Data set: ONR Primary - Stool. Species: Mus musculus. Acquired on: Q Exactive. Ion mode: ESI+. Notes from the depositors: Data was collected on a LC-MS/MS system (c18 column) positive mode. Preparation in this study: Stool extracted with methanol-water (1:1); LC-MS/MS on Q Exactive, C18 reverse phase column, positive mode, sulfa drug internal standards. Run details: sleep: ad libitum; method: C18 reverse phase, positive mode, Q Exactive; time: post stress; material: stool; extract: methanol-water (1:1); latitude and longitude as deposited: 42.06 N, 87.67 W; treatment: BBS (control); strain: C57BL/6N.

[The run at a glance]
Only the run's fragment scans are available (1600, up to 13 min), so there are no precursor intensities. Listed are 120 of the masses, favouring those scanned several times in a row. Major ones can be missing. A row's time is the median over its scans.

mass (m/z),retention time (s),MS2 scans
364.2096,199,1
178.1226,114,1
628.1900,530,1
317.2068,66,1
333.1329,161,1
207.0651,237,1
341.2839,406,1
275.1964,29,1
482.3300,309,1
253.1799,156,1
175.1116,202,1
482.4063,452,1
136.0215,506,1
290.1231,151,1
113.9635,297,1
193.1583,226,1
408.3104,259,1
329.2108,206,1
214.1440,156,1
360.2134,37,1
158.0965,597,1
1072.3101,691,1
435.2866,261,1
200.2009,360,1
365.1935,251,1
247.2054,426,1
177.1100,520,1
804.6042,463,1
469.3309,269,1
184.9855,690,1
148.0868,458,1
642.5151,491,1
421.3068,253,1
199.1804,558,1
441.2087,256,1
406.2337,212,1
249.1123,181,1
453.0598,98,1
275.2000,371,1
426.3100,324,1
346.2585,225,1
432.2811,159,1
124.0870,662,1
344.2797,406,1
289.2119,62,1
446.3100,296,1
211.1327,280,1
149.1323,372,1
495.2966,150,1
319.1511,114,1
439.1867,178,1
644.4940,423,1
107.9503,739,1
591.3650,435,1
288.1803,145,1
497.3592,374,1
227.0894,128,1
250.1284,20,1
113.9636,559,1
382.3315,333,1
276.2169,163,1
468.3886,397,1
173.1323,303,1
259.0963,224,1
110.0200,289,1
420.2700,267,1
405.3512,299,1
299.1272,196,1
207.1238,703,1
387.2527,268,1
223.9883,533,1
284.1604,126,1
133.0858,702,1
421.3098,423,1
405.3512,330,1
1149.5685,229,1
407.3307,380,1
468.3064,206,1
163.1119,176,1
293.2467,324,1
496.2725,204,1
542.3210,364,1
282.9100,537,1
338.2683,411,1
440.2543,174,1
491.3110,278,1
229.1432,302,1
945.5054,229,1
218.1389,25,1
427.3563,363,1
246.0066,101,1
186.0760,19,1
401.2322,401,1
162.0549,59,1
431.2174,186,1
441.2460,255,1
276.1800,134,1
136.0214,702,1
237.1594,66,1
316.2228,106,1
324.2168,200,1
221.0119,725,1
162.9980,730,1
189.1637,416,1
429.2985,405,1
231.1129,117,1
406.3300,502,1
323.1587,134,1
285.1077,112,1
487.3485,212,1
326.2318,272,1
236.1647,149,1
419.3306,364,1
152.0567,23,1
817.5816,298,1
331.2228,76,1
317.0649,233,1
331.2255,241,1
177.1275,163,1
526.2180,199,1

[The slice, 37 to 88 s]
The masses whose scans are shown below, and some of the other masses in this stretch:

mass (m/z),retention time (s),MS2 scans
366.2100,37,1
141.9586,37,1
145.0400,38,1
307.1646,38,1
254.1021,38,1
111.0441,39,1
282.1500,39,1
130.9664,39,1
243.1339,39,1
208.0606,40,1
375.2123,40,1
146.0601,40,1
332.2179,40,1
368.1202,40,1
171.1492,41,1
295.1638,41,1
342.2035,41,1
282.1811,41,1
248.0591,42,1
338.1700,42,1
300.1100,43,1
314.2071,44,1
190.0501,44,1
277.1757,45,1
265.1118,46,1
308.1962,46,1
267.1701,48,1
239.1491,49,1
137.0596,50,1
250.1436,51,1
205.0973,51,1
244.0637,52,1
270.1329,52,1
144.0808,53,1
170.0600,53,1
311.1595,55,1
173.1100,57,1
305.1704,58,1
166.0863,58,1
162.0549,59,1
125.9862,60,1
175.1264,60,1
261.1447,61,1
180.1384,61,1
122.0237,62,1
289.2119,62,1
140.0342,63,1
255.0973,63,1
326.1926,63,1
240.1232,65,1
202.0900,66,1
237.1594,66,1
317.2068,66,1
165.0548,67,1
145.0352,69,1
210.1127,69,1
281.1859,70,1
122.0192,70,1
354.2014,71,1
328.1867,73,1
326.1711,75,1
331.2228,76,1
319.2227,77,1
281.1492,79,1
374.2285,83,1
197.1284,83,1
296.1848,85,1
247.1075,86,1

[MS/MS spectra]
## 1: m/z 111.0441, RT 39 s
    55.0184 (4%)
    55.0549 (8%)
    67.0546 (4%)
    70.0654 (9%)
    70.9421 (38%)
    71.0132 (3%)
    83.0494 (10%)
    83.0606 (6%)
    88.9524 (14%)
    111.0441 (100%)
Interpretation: Mass differences fit CO to 83.0494, CO2 to 67.0546. Low-mass fragments fit 83.0494 C5H7O+, 71.0132 C3H3O2+, 67.0546 C5H7+, 55.0549 C4H7+, 55.0184 C3H3O+. No confident formula. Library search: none.

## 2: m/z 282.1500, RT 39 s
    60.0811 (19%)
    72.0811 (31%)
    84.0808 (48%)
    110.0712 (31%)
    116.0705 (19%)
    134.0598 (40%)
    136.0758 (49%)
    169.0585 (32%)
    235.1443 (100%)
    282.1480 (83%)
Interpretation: Low-mass fragments fit 136.0758 C8H10NO+, 116.0705 C5H10NO2+, 84.0808 C5H10N+, 72.0811 C4H10N+, 60.0811 C3H10N+. Possible markers: 136.0758 (tyrosine immonium), 84.0808 (lysine or pipecolate immonium). No confident formula. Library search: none.

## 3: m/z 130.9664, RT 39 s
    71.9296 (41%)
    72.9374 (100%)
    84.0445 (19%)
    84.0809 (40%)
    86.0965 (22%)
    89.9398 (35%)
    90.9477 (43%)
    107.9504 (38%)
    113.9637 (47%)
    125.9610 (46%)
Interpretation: Reads as inorganic or metal-containing ion.

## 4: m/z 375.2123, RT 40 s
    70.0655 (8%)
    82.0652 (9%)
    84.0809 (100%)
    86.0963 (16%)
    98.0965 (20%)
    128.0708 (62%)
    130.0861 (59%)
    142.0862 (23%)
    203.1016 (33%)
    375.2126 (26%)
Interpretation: Tentative composition C17H31N2O7+. This ion alone may not settle the call.

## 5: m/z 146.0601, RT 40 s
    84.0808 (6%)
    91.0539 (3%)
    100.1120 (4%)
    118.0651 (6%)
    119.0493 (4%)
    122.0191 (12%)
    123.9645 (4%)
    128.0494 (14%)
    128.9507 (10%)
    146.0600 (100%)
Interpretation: Mass differences fit H2O to 128.0494, HCN to 119.0493, CO to 118.0651. The ion is C9H8NO+.

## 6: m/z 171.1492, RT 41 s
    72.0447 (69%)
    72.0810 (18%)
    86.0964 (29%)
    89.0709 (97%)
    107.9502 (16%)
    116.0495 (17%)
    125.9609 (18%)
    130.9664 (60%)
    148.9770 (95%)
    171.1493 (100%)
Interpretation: Assigned product ions: 89.0709 C3H9N2O+, 86.0964 C5H12N+, 72.0447 C3H6NO+. Tentatively 3-Cyclohexyl-1,1-dimethylurea, CN(C)C(=O)NC1CCCCC1 (C9H18N2O, [M+H]+).
Candidates for C9H18N2O [M+H]+, with the chance of each:
- 3-Cyclohexyl-1,1-dimethylurea, CN(C)C(=O)NC1CCCCC1 (0.58)
- something else (0.42)

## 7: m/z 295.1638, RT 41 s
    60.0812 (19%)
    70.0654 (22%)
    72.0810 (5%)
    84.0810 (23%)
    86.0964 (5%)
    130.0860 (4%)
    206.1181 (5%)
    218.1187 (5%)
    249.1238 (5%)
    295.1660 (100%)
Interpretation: Tentative composition C15H23N2O4+. This scan alone may not settle the call.
Candidates for C15H23N2O4 [M]+, with the chance of each:
- CC(C(=O)NC(Cc1ccc(O)cc1)C(=O)O)[N+](C)(C)C (in silico) (0.16)
- something else (0.84)

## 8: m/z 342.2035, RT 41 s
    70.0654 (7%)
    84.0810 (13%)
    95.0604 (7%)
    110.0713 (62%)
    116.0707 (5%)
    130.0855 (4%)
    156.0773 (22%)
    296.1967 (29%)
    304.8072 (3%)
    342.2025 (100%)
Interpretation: Peaks explained: 296.1967 C15H26N3O3+, 156.0773 C6H10N3O2+, 110.0713 C5H8N3+. Ion C16H28N3O5+, likely [M+H]+ of C16H27N3O5; structure open. Class: Carboxylic acids and derivatives.
Candidates for C16H27N3O5 [M+H]+, with the chance of each:
- O=C(CC(O)CCCCCCCO)NC(Cc1cnc[nH]1)C(=O)O (in silico) (0.16)
- something else (0.84)

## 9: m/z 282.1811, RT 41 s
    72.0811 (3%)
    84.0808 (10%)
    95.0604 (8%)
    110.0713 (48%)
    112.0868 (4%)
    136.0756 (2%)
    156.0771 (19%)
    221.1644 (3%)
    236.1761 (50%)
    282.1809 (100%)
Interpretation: Mass differences fit CH2O2 to 236.1761. Assigned product ions: 236.1761 C13H22N3O+, 156.0771 C6H10N3O2+, 110.0713 C5H8N3+, 84.0808 C5H10N+. Likely 3-(1H-imidazol-5-yl)-2-(octanoylamino)propanoic acid, CCCCCCCC(=O)NC(Cc1cnc[nH]1)C(=O)O or a close isomer (C14H23N3O3, [M+H]+). Class: Carboxylic acids and derivatives.
Candidates for C14H23N3O3 [M+H]+, with the chance of each:
- 3-(1H-imidazol-5-yl)-2-(octanoylamino)propanoic acid, CCCCCCCC(=O)NC(Cc1cnc[nH]1)C(=O)O (0.21)
- something else (0.79)

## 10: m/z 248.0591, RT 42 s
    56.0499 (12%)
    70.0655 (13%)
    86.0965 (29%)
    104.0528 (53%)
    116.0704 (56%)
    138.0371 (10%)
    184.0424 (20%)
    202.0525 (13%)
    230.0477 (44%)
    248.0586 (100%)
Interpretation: Mass differences fit H2O to 230.0477, CH2O2 + H2O to 184.0424. Assigned product ions: 116.0704 C5H10NO2+, 104.0528 C4H10NS+. Ion C9H14NO5S+, likely [M+H]+ of C9H13NO5S; structure open. Class: Carboxylic acids and derivatives.

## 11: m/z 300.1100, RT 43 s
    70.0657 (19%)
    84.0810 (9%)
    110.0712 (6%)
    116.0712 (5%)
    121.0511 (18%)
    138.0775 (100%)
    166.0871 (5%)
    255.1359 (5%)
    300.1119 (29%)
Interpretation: Low-mass fragments fit 138.0775 C5H8N5+, 121.0511 C5H5N4+, 110.0712 C5H8N3+, 84.0810 C5H10N+, 70.0657 C4H8N+. Possible markers: 70.0657 (proline immonium). No confident formula. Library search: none.

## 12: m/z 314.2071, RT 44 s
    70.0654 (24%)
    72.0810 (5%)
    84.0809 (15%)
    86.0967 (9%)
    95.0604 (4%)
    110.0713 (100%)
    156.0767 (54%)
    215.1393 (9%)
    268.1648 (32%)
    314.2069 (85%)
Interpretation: Mass differences fit C2H6O to 268.1648. Ion C15H28N3O4+, likely [M+H]+ of C15H27N3O4; structure open. This scan alone may not settle the call.

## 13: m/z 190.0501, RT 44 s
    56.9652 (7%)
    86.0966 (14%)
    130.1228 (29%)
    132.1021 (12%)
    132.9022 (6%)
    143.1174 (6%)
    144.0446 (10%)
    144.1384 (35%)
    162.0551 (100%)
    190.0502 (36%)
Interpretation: Mass differences fit CO to 162.0551, CH2O2 to 144.0446. Peaks explained: 162.0551 C9H8NO2+, 144.0446 C9H6NO+. Tentatively Kynurenic acid, O=C(O)c1cc(=O)c2ccccc2[nH]1 (C10H7NO3, [M+H]+). Class: Quinolines and derivatives.
Candidates for C10H7NO3 [M+H]+, with the chance of each:
- Kynurenic acid, O=C(O)c1cc(=O)c2ccccc2[nH]1 (0.64)
- 8-hydroxy-2-quinolinecarboxylic acid, O=C(O)c1ccc2cccc(O)c2n1 (0.05)
- 3-Hydroxyquinoline-2-carboxylic acid, O=C(O)c1nc2ccccc2cc1O (0.03)
- something else (0.28)

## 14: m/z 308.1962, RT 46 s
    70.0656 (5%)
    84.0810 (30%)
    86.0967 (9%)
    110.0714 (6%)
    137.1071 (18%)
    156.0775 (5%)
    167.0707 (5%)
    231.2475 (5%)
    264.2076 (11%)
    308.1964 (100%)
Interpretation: Mass differences fit CO2 to 264.2076. Assigned ions: 264.2076 C15H26N3O+, 137.1071 C8H13N2+, 110.0714 C5H8N3+, 86.0967 C5H12N+, 84.0810 C5H10N+, 70.0656 C4H8N+. Tentative composition C16H26N3O3+.

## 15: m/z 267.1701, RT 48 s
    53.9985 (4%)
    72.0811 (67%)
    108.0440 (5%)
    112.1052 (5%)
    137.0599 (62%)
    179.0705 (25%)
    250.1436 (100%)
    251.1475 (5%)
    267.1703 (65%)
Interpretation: Mass differences fit NH3 to 250.1436. Fragment formulas: 250.1436 C14H20NO3+, 179.0705 C10H11O3+, 137.0599 C8H9O2+, 108.0440 C6H6NO+, 72.0811 C4H10N+. [M+H]+ of C14H22N2O3, probably COc1cc(CCC(=O)NCCCCN)ccc1O. Class: Phenols.
Candidates for C14H22N2O3 [M+H]+, with the chance of each:
- COc1cc(CCC(=O)NCCCCN)ccc1O (0.77)
- something else (0.23)

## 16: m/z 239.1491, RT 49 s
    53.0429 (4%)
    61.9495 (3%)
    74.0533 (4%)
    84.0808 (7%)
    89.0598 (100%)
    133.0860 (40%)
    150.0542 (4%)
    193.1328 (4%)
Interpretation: Peaks explained: 133.0860 C6H13O3+, 89.0598 C4H9O2+. [M+H]+ of C10H22O6, probably pentaethylene glycol, OCCOCCOCCOCCOCCO. Class: Organooxygen compounds.
Candidates for C10H22O6 [M+H]+, with the chance of each:
- pentaethylene glycol, OCCOCCOCCOCCOCCO (0.82)
- something else (0.18)

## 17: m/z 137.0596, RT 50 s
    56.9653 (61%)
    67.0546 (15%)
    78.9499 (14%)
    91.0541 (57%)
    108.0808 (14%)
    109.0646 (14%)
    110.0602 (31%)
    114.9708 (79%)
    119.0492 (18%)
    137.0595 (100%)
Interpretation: Mass differences fit H2O to 119.0492, CO to 109.0646, CH2O2 to 91.0541. The ion is C8H9O2+. This scan alone may not settle the call.

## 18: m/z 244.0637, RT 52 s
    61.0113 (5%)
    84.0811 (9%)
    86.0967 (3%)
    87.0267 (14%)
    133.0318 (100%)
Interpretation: Tentative composition C10H14NO4S+. This scan alone may not settle the call.

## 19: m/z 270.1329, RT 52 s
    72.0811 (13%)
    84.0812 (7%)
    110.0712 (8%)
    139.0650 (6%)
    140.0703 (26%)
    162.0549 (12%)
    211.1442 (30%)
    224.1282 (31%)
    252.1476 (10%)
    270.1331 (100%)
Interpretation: Mass differences fit CH2O2 to 224.1282. Tentative composition C13H20NO5+. This scan alone may not settle the call.

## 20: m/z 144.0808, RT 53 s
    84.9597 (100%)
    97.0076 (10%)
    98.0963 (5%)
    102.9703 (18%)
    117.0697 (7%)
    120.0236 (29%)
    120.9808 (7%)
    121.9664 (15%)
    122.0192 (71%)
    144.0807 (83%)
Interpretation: Tentative composition C10H10N+. The call may need more than this one scan. Much of the strong signal is not assigned to this ion.

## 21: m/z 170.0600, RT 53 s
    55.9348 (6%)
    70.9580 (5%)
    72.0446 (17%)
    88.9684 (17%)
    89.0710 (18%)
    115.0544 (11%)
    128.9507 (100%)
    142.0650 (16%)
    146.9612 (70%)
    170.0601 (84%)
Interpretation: Mass differences fit CO to 142.0650. Peaks explained: 142.0650 C10H8N+, 115.0544 C9H7+. The ion is C11H8NO+.

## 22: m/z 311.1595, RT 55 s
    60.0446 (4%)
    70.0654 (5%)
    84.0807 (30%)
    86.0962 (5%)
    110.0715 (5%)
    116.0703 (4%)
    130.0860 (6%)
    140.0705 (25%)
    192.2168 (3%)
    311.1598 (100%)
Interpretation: Fragment formulas: 140.0705 C7H10NO2+, 130.0860 C6H12NO2+, 86.0962 C5H12N+, 84.0807 C5H10N+. Ion C15H23N2O5+, likely [M+H]+ of C15H22N2O5; structure open. Class: Carboxylic acids and derivatives.

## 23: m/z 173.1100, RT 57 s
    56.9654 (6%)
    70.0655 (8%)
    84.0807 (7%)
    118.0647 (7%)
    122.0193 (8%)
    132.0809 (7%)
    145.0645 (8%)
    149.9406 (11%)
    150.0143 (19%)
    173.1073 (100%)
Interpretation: Low-mass fragments fit 84.0807 C5H10N+, 70.0655 C4H8N+. Possible markers: 84.0807 (lysine or pipecolate immonium), 70.0655 (proline immonium). No confident formula. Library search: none.

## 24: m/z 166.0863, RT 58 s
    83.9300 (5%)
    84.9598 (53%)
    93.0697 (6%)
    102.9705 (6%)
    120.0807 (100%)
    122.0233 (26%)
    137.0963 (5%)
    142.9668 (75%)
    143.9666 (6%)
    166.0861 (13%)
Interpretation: Mass differences fit CH2O2 to 120.0807. Assigned ions: 122.0233 C6H4NO2+, 120.0807 C8H10N+, 93.0697 C7H9+. [M+H]+ of C9H11NO2; a weak lead is Phenylalanine, NC(Cc1ccccc1)C(=O)O or something close to it.

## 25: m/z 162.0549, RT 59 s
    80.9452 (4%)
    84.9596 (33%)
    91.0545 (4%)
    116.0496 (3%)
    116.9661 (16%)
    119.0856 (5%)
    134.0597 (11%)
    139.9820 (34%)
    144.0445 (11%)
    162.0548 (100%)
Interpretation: Mass differences fit H2O to 144.0445, CO to 134.0597, CH2O2 to 116.0496. Assigned ions: 144.0445 C9H6NO+, 134.0597 C8H8NO+, 116.0496 C8H6N+, 91.0545 C7H7+. Tentative composition C9H8NO2+.

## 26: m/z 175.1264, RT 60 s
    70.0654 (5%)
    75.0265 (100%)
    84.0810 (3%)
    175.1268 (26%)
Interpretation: Fragments: 75.0265 C3H7S+, 70.0654 C4H8N+. Ion C8H19N2S+, likely [M+H]+ of C8H18N2S; structure open.

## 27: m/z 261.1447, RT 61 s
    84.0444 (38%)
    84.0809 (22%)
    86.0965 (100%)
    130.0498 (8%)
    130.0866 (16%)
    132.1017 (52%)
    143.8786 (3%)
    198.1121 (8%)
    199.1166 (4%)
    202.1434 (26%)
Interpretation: Losses: C5H7NO3 (pyroglutamic acid) to 132.1017. Marker ions: 86.0965 leucine/isoleucine immonium. Formula C11H20N2O5, ion [M+H]+. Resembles gamma-Glutamylleucine (CC(C)CC(NC(=O)CCC(N)C(=O)O)C(=O)O) but not peak for peak; possibly an isomer. Belongs to Organic acids and derivatives > Carboxylic acids and derivatives.

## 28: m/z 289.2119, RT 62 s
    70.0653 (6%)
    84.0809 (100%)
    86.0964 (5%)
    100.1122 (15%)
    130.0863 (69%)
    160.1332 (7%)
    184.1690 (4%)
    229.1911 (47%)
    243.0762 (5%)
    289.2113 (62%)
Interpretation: Peaks explained: 130.0863 C6H12NO2+, 84.0809 C5H10N+. Ion C14H29N2O4+, likely [M+H]+ of C14H28N2O4; structure open. Class: Carboxylic acids and derivatives.

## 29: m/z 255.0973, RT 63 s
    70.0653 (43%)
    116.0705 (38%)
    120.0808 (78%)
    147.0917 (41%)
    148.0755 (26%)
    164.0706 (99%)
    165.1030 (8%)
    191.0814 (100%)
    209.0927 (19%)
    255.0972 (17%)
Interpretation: Fragments: 191.0814 C10H11N2O2+, 164.0706 C9H10NO2+, 147.0917 C9H11N2+, 120.0808 C8H10N+, 116.0705 C5H10NO2+, 70.0653 C4H8N+. The ion is C11H15N2O5+. Class: Carboxylic acids and derivatives.

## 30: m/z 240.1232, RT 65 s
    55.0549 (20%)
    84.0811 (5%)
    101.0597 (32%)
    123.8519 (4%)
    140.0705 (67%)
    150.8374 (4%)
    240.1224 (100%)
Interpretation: Assigned product ions: 140.0705 C7H10NO2+, 101.0597 C5H9O2+, 55.0549 C4H7+. The ion is C12H18NO4+.
Candidates for C12H17NO4 [M+H]+, with the chance of each:
- CCc1c(O)c(=O)ccn1CCCCC(=O)O (in silico) (0.17)
- something else (0.83)

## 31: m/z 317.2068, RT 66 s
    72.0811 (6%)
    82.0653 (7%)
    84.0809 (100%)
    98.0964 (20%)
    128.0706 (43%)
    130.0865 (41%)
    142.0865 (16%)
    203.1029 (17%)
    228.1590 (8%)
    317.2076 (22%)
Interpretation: Fragment formulas: 130.0865 C6H12NO2+, 128.0706 C6H10NO2+, 84.0809 C5H10N+. Ion C15H29N2O5+, likely [M+H]+ of C15H28N2O5; structure open. Class: Carboxylic acids and derivatives.

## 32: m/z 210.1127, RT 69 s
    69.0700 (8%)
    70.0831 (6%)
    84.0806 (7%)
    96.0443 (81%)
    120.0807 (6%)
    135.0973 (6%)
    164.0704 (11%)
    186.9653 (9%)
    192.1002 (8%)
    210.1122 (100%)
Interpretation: Fragments: 164.0704 C9H10NO2+, 96.0443 C5H6NO+, 69.0700 C5H9+. The ion is C11H16NO3+.
Candidates for C11H15NO3 [M+H]+, with the chance of each:
- 6-(4-oxo-1-pyridinyl)hexanoic acid, O=C(O)CCCCCn1ccc(=O)cc1 (0.43)
- 6-pyridin-3-yloxyhexanoic acid, O=C(O)CCCCCOc1cccnc1 (0.09)
- something else (0.48)

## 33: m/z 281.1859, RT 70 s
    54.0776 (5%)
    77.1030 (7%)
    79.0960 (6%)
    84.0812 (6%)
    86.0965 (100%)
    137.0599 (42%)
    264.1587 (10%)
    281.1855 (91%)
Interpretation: Assigned product ions: 264.1587 C15H22NO3+, 137.0599 C8H9O2+, 86.0965 C5H12N+, 84.0812 C5H10N+. Ion C15H25N2O3+, likely [M+H]+ of C15H24N2O3; structure open. Class: Phenols.
Candidates for C15H24N2O3 [M+H]+, with the chance of each:
- COc1cc(CCC(=O)NCCCCCN)ccc1O (in silico) (0.21)
- something else (0.79)

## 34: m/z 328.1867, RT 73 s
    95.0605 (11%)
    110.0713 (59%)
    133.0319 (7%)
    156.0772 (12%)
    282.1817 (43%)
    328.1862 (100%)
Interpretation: Fragments: 282.1817 C14H24N3O3+, 156.0772 C6H10N3O2+, 110.0713 C5H8N3+, 95.0605 C5H7N2+. Tentative composition C15H26N3O5+.
Candidates for C15H25N3O5 [M+H]+, with the chance of each:
- O=C(CCCCCCC(O)CO)NC(Cc1cnc[nH]1)C(=O)O (in silico) (0.13)
- O=C(CC(O)CCCCCCO)NC(Cc1cnc[nH]1)C(=O)O (in silico) (0.03)
- something else (0.84)

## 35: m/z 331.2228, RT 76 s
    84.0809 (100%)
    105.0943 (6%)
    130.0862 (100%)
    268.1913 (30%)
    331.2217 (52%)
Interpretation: Fragments: 268.1913 C15H26NO3+, 130.0862 C6H12NO2+, 84.0809 C5H10N+. Ion C16H31N2O5+, likely [M+H]+ of C16H30N2O5; structure open. Class: Carboxylic acids and derivatives.
Candidates for C16H30N2O5 [M+H]+, with the chance of each:
- NC(CCCCNC(=O)CCCCCCCCC(=O)O)C(=O)O (in silico) (0.12)
- NCCCCC(NC(=O)CCCCCCCCC(=O)O)C(=O)O (in silico) (0.07)
- something else (0.81)

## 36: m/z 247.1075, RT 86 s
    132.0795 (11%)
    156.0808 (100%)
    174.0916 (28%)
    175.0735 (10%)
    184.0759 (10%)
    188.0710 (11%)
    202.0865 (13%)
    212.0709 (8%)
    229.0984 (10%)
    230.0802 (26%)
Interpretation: Fragment formulas: 174.0916 C11H12NO+, 156.0808 C11H10N+. Ion C13H15N2O3+, likely [M+H]+ of C13H14N2O3; structure open.
Candidates for C13H14N2O3 [M+H]+, with the chance of each:
- O=C(O)C1Cc2c([nH]c3ccccc23)C(CO)N1 (0.36)
- N-Acetyltryptophan, CC(=O)NC(Cc1c[nH]c2ccccc12)C(=O)O (0.04)
- something else (0.60)

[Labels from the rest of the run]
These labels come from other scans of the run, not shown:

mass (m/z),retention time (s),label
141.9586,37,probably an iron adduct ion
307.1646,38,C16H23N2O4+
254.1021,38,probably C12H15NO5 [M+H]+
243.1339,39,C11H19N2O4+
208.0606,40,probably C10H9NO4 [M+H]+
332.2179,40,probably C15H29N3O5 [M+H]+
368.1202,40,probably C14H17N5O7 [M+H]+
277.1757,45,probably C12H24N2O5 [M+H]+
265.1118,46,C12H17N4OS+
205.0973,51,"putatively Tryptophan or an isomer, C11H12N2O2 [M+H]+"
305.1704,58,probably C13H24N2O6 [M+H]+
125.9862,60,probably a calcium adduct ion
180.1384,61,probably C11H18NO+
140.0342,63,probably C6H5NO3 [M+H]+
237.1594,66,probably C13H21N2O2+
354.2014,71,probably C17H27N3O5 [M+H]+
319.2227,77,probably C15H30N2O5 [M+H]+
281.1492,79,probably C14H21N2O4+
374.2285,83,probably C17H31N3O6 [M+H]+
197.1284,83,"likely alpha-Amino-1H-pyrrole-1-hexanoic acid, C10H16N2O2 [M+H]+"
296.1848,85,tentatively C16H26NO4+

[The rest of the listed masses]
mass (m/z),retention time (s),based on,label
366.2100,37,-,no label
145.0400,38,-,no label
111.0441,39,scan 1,no label
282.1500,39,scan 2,no label
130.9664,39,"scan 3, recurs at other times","probably an inorganic or metal-containing ion (perhaps background, or a peak's tail)"
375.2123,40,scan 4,tentatively C17H31N2O7+
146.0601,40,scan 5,probably C9H8NO+
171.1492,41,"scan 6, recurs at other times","tentatively 3-Cyclohexyl-1,1-dimethylurea, C9H18N2O [M+H]+ (perhaps background, or a peak's tail)"
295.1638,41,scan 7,tentatively C15H23N2O4+
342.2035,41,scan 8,probably C16H27N3O5 [M+H]+
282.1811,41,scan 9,"likely 3-(1H-imidazol-5-yl)-2-(octanoylamino)propanoic acid or an isomer, C14H23N3O3 [M+H]+"
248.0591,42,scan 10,probably C9H13NO5S [M+H]+
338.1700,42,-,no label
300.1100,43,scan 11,no label
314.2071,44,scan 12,probably C15H27N3O4 [M+H]+
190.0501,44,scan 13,"tentatively Kynurenic acid, C10H7NO3 [M+H]+"
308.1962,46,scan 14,tentatively C16H26N3O3+
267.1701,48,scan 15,"likely COc1cc(CCC(=O)NCCCCN)ccc1O, C14H22N2O3 [M+H]+"
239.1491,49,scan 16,"likely pentaethylene glycol, C10H22O6 [M+H]+, usually a lab contaminant"
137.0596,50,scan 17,probably C8H9O2+
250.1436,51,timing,probably [M+H-NH3]+ of the molecule that gives 267.1701 (likely COc1cc(CCC(=O)NCCCCN)ccc1O)
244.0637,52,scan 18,tentatively C10H14NO4S+
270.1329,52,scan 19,tentatively C13H20NO5+
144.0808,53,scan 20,tentatively C10H10N+ (the spectrum may be mixed)
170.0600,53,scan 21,probably C11H8NO+
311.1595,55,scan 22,probably C15H22N2O5 [M+H]+
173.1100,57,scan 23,no label
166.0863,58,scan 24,"tentatively Phenylalanine or an isomer, C9H11NO2 [M+H]+"
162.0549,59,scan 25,tentatively C9H8NO2+
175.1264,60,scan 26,probably C8H18N2S [M+H]+
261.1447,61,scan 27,"tentatively gamma-Glutamylleucine or an isomer, C11H20N2O5 [M+H]+"
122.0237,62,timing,probably [M+H-H2O]+ of the molecule that gives 140.0342 (C6H5NO3)
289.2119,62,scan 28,probably C14H28N2O4 [M+H]+
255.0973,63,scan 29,C11H15N2O5+
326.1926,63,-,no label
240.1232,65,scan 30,C12H18NO4+
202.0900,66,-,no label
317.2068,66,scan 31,probably C15H28N2O5 [M+H]+
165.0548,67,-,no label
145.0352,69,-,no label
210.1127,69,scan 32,C11H16NO3+
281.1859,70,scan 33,probably C15H24N2O3 [M+H]+
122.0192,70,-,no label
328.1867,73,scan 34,tentatively C15H26N3O5+
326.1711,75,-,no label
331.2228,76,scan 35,probably C16H30N2O5 [M+H]+
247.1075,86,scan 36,probably C13H14N2O3 [M+H]+

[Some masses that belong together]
- At 48 s, 2 masses probably come from one molecule, likely COc1cc(CCC(=O)NCCCCN)ccc1O (C14H22N2O3): 267.1701 [M+H]+ and 250.1436 [M+H-NH3]+.
- At 63 s, 2 masses probably come from one molecule, C6H5NO3: 140.0342 [M+H]+ and 122.0237 [M+H-H2O]+.